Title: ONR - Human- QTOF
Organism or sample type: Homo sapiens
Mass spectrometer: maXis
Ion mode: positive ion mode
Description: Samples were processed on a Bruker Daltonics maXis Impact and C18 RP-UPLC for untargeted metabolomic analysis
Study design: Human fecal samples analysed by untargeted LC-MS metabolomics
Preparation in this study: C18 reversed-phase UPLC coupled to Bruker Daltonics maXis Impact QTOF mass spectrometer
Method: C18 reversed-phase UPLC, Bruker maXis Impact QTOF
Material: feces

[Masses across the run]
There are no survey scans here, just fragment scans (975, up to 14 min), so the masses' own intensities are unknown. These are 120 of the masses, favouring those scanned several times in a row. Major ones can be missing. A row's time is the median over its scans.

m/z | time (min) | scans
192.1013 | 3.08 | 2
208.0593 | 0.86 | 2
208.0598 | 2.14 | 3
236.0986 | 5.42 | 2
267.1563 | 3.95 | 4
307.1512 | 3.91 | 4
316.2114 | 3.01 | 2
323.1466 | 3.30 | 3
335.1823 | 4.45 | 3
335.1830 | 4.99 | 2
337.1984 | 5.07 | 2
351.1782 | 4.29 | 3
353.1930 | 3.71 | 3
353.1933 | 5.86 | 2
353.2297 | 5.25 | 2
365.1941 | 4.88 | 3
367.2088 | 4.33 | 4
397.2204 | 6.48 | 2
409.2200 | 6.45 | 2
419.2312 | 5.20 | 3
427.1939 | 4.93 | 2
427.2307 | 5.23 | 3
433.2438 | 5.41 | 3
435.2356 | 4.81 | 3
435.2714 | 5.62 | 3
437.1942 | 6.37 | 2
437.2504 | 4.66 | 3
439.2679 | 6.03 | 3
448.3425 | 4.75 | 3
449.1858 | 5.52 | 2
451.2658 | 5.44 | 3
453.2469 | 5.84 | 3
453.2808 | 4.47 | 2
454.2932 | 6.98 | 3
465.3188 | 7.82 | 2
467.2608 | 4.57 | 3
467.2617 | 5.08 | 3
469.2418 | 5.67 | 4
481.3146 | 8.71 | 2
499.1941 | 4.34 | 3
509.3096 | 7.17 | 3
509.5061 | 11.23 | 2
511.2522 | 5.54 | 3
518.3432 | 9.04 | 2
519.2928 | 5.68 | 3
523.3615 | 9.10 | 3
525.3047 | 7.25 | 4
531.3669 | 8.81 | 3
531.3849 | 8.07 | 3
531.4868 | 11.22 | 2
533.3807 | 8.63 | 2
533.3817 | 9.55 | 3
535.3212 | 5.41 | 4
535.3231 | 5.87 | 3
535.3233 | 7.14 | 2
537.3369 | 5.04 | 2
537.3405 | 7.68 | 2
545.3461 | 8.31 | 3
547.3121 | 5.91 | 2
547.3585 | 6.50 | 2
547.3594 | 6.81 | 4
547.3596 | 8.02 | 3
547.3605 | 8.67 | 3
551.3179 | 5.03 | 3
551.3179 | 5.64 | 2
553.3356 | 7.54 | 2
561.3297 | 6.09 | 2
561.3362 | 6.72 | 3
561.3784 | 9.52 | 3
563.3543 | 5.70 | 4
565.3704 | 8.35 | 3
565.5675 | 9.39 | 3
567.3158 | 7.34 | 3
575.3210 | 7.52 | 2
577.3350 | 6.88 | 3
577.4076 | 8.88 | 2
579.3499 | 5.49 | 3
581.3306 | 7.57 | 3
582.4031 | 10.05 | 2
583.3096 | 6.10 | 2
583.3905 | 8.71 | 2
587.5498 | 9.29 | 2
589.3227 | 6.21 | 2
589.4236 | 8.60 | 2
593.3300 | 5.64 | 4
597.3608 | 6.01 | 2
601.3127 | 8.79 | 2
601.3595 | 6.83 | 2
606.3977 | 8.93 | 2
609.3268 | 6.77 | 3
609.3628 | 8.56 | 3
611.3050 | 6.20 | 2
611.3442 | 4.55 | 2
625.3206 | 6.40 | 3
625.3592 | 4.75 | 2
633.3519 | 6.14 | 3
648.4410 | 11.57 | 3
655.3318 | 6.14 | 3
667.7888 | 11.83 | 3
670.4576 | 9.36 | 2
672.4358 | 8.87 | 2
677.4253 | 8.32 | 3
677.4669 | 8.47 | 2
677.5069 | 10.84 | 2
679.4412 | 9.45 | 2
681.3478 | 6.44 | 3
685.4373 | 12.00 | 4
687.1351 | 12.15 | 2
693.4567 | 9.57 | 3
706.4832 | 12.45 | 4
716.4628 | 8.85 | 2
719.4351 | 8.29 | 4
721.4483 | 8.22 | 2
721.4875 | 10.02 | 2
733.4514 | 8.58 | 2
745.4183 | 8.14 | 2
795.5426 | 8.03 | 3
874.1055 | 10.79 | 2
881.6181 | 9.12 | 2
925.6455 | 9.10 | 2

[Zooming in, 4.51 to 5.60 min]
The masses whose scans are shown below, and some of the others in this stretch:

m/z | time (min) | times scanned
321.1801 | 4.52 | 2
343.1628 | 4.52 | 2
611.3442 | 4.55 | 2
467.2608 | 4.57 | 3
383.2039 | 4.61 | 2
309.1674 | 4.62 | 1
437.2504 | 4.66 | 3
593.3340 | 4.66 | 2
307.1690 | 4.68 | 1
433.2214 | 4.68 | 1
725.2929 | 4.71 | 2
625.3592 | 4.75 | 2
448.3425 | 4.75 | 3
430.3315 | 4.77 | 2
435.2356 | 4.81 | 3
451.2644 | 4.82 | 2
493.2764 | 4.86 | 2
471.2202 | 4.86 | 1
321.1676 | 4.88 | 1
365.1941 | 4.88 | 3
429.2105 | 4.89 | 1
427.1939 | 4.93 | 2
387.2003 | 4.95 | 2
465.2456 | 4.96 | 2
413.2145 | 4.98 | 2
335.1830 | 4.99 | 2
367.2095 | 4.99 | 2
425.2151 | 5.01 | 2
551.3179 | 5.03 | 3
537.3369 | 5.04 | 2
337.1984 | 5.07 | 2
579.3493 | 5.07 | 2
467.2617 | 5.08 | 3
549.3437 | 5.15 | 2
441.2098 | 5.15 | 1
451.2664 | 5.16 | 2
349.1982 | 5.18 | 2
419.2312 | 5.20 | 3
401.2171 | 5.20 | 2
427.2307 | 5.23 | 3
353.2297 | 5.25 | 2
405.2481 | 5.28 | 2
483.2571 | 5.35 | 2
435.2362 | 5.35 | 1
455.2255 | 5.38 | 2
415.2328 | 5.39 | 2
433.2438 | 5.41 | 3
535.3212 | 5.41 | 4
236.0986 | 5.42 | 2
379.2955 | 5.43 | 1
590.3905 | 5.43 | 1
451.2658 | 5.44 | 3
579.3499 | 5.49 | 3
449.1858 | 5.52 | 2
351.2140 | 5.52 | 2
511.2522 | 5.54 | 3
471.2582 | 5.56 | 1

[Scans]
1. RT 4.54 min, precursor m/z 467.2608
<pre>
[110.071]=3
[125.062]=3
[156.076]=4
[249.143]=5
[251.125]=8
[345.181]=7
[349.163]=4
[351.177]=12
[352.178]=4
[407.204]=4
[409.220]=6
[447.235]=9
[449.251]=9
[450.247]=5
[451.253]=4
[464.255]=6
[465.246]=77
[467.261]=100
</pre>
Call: Tentative composition C23H40NaO8+. The call may need more than this one scan.

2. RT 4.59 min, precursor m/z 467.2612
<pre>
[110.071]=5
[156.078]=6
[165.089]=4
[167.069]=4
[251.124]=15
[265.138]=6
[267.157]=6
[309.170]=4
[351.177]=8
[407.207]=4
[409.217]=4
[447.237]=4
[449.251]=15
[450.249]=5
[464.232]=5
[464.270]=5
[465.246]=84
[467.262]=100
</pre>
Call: Losses from the precursor: H2O to 449.251. No confident formula. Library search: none.

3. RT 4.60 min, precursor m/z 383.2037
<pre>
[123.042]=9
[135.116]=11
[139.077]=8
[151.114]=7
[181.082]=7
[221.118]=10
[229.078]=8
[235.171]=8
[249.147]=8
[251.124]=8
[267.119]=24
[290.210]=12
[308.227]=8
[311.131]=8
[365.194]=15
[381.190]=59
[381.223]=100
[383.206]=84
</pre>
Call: Losses from the precursor: H2O to 365.194. No confident formula. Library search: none.

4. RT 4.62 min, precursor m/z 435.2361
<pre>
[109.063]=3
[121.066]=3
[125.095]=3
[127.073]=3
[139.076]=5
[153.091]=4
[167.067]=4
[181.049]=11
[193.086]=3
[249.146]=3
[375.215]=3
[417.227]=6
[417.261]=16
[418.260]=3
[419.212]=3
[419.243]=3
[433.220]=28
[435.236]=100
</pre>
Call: Tentative composition C22H36NaO7+. This scan alone may not settle the call.

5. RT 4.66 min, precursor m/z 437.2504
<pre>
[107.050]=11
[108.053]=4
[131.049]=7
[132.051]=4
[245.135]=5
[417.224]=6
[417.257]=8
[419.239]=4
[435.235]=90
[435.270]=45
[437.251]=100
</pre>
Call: Tentative composition C22H38NaO7+. This scan alone may not settle the call.

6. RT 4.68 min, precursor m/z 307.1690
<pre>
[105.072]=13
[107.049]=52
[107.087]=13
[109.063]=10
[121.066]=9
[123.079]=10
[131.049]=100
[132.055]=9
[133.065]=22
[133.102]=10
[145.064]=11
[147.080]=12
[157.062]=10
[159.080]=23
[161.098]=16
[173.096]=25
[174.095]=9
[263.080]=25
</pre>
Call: Ion formula C21H23O2+; adduct and structure open. May be an in-source fragment. Estimated probability 0.92.
Assigned peaks: m/z 107.049 C7H7O+ | m/z 131.049 C9H7O+ | m/z 133.065 C9H9O+ | m/z 147.080 C10H11O+ | m/z 159.080 C11H11O+ | m/z 173.096 C12H13O+

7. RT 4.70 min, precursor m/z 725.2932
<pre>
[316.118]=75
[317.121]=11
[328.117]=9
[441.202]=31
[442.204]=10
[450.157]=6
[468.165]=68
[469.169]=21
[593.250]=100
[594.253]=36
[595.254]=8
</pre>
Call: Tentative composition C37H45N2O13+. Estimated probability 0.65.
Assigned peaks: m/z 316.118 C17H18NO5+ | m/z 328.117 C18H18NO5+ | m/z 441.202 C24H29N2O6+ | m/z 468.165 C25H26NO8+ | m/z 593.250 C32H37N2O9+

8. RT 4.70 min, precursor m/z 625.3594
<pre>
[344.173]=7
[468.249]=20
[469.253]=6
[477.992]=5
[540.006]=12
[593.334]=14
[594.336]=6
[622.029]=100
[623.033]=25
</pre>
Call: Ion formula C34H49N4O7+; adduct and structure open. This scan alone may not settle the call. Much of the strong signal is not assigned to this ion.

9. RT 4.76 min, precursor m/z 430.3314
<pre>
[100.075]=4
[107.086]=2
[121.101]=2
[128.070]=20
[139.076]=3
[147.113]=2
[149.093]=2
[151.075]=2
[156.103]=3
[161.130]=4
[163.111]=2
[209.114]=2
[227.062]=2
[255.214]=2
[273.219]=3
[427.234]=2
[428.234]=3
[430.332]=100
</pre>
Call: Ion formula C27H44NO3+; adduct and structure open. Estimated probability 0.97.
Assigned peaks: m/z 100.075 C5H10NO+ | m/z 107.086 C8H11+ | m/z 121.101 C9H13+ | m/z 128.070 C6H10NO2+ | m/z 151.075 C9H11O2+ | m/z 163.111 C11H15O+ | m/z 430.332 C27H44NO3+ precursor

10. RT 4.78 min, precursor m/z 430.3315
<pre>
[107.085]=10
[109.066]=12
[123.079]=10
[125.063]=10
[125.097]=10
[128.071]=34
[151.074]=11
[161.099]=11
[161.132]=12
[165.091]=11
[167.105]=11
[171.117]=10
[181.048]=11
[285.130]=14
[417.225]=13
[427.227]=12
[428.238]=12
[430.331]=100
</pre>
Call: Tentative composition C27H44NO3+.

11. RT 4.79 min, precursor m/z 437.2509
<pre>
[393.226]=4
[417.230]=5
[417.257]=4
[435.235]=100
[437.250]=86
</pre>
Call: Tentative composition C22H38NaO7+.

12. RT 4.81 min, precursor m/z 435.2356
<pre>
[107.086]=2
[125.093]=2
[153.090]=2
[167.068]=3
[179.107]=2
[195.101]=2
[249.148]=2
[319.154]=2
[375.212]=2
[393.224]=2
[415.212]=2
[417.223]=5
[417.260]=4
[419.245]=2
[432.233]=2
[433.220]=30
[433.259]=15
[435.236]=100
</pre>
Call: Tentative composition C22H36NaO7+.

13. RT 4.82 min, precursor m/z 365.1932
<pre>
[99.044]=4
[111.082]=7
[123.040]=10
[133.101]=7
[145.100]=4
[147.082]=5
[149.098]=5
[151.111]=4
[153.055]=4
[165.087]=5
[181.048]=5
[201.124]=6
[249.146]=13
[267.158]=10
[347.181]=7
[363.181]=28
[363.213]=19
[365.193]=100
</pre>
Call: Tentative composition C18H30NaO6+. This scan alone may not settle the call.

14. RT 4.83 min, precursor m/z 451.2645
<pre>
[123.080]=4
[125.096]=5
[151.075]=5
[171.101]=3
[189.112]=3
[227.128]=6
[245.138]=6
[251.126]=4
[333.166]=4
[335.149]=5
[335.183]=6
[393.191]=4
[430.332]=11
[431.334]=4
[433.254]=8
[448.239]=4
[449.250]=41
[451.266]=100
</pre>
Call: Losses from the precursor: H2O to 433.254. Tentative formulas, best first: C20H39N2O9+, score 0.56. Top candidate: [M+H]+ of C20H38N2O9. Assuming C20H39N2O9+: peaks explained: 433.254 C20H37N2O8+, 335.183 C19H27O5+, 333.166 C14H25N2O7+, 245.138 C12H21O5+, 227.128 C12H19O4+, 189.112 C9H17O4+, 171.101 C9H15O3+, 151.075 C9H11O2+, 125.096 C8H13O+, 123.080 C8H11O+. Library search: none.

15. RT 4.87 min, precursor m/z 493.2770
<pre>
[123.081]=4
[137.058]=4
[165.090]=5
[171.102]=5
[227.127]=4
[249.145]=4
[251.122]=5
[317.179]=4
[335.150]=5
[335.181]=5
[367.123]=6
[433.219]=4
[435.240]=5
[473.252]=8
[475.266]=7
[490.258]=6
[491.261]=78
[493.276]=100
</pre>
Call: Tentative composition C25H42NaO8+.

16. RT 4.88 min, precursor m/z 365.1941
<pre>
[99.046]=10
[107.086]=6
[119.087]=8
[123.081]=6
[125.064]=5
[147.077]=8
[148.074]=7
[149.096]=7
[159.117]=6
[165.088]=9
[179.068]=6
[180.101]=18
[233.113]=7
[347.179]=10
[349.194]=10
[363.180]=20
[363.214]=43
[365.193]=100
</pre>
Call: Tentative composition C18H30NaO6+. This scan alone may not settle the call.

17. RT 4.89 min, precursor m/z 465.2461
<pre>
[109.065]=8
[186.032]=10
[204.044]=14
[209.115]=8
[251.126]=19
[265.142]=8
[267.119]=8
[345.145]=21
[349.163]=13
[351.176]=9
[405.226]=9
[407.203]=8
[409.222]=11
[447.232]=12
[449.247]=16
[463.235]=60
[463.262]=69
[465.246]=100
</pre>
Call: Losses from the precursor: C2H4O2 to 405.226. Small ions: 109.065 C7H9O+. No confident formula. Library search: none.

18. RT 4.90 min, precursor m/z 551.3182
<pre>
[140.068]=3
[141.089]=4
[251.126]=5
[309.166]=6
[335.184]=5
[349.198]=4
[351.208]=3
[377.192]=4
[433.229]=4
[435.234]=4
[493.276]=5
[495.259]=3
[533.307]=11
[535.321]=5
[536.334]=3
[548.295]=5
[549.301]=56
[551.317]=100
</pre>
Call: Tentative composition C28H48NaO9+.

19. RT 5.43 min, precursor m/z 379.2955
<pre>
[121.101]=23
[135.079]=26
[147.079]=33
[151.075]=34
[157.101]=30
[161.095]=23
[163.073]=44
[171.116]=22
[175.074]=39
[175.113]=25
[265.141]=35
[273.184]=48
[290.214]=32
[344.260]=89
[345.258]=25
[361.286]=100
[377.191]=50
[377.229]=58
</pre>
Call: Tentative composition C22H39N2O3+. This scan alone may not settle the call.

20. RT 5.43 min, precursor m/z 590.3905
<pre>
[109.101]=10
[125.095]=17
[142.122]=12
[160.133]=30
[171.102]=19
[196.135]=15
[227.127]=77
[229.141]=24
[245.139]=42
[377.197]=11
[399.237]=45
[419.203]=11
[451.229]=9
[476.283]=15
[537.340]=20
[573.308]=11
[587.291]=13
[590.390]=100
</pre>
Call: Small ions: 171.102 C9H15O3+, 160.133 C8H18NO2+, 109.101 C8H13+. No confident formula. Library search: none.

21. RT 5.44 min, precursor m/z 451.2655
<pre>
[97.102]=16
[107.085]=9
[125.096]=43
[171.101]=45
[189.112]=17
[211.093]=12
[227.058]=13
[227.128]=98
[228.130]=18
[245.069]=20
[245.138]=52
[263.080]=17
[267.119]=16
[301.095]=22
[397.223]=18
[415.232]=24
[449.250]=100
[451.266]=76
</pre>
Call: Tentative composition C23H40NaO7+. Estimated probability 0.81.
Assigned peaks: m/z 97.102 C7H13+ | m/z 107.085 C8H11+ | m/z 125.096 C8H13O+ | m/z 171.101 C9H15O3+ | m/z 189.112 C9H17O4+ | m/z 211.093 C9H16NaO4+ | m/z 227.128 C12H19O4+ | m/z 245.138 C12H21O5+ | m/z 267.119 C12H20NaO5+ | m/z 451.266 C23H40NaO7+ precursor

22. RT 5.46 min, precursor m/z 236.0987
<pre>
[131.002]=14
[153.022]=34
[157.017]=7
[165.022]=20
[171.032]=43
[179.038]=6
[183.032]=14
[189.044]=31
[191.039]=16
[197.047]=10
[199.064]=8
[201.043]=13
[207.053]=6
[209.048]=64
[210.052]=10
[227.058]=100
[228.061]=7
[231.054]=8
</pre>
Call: Likely calcium adduct ion: CaC8H22NO2S+. Estimated probability 0.66.

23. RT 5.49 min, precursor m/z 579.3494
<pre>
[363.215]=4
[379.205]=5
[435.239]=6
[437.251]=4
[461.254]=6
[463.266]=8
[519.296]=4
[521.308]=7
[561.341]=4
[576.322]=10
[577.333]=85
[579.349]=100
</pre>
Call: No confident formula. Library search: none.

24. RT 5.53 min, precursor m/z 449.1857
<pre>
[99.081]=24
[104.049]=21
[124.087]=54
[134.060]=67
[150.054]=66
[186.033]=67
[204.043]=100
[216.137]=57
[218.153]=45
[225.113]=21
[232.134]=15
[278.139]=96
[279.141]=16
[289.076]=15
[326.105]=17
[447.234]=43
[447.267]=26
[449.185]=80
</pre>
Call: C21H29N4O5S+; most likely C21H28N4O5S as [M+H]+. No structure assigned. This scan alone may not settle the call. Estimated probability 0.75.
Assigned peaks: m/z 99.081 C6H11O+ | m/z 104.049 C7H6N+ | m/z 124.087 C6H10N3+ | m/z 134.060 C8H8NO+ | m/z 150.054 C8H8NO2+ | m/z 216.137 C14H18NO+ | m/z 218.153 C14H20NO+ | m/z 225.113 C13H13N4+ | m/z 278.139 C15H20NO4+ | m/z 289.076 C13H13N4O2S+ | m/z 326.105 C15H20NO5S+ | m/z 449.185 C21H29N4O5S+ precursor

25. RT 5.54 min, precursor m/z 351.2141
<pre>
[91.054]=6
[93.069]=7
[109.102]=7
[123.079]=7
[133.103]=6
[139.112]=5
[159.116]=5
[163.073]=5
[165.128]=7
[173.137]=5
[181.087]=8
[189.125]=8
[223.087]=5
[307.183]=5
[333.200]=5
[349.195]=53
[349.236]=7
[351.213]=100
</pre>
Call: Tentative composition C18H32NaO5+. Another ion of the same compound would help confirm this.

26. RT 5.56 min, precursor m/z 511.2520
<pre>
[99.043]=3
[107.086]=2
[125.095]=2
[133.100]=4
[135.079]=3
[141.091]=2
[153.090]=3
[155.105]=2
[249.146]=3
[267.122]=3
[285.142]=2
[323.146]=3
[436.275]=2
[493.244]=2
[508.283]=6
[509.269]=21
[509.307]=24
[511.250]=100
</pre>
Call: Tentative composition C24H40NaO10+. This scan alone may not settle the call.

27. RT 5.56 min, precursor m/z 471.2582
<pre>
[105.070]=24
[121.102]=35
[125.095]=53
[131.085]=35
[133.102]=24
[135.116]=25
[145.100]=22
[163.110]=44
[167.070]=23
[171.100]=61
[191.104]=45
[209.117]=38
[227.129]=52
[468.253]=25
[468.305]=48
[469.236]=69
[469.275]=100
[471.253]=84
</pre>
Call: Small ions: 145.100 C11H13+, 135.116 C10H15+, 131.085 C10H11+, 105.070 C8H9+. No confident formula. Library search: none.

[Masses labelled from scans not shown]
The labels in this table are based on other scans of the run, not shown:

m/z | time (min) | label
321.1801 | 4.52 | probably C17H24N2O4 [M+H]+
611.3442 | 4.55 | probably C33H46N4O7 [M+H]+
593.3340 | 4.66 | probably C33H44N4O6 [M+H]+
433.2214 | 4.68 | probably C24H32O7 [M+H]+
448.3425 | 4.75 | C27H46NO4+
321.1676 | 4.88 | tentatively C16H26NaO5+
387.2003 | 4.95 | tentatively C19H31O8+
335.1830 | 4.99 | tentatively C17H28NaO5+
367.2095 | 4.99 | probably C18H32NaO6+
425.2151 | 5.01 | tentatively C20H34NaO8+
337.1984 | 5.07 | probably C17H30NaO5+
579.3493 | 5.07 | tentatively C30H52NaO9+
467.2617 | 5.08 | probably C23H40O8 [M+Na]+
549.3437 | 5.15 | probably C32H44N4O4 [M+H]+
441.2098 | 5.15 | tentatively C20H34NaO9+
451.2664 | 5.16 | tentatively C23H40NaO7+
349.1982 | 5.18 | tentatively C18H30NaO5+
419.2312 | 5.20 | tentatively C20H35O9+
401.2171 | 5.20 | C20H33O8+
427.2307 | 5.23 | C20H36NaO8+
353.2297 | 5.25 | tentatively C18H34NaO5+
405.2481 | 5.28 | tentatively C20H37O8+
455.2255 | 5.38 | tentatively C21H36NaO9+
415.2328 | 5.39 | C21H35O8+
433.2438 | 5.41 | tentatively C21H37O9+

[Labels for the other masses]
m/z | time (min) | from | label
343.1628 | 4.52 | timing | probably [M+Na]+ of the molecule that gives 321.1801 (C17H24N2O4)
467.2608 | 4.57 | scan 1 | tentatively C23H40NaO8+
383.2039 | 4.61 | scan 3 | unknown
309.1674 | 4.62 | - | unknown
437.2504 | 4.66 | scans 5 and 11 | tentatively C22H38NaO7+
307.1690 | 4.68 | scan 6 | probably C21H23O2+
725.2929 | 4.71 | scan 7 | tentatively C37H45N2O13+
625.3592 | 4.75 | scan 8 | probably C34H49N4O7+ (the spectrum may be mixed)
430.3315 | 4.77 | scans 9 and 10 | C27H44NO3+
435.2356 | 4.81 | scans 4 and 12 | tentatively C22H36NaO7+
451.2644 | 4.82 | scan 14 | unknown
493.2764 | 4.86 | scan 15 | tentatively C25H42NaO8+
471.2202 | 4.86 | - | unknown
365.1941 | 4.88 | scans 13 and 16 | tentatively C18H30NaO6+
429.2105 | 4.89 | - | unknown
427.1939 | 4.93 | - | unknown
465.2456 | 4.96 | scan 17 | unknown
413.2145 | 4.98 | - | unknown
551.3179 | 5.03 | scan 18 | tentatively C28H48NaO9+
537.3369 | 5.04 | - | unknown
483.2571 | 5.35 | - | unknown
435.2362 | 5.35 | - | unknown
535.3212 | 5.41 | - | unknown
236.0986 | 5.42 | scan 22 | probably a calcium adduct ion
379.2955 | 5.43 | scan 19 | tentatively C22H39N2O3+
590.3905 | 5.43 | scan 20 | unknown
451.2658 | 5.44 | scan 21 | tentatively C23H40NaO7+
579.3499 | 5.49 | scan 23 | unknown
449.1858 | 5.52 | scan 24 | probably C21H28N4O5S [M+H]+
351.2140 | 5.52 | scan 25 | tentatively C18H32NaO5+
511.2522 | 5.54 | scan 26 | tentatively C24H40NaO10+
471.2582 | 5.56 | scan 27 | unknown

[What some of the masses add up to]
- At 4.52 min, 2 masses probably come from one molecule, C17H24N2O4: 321.1801 [M+H]+ and 343.1628 [M+Na]+.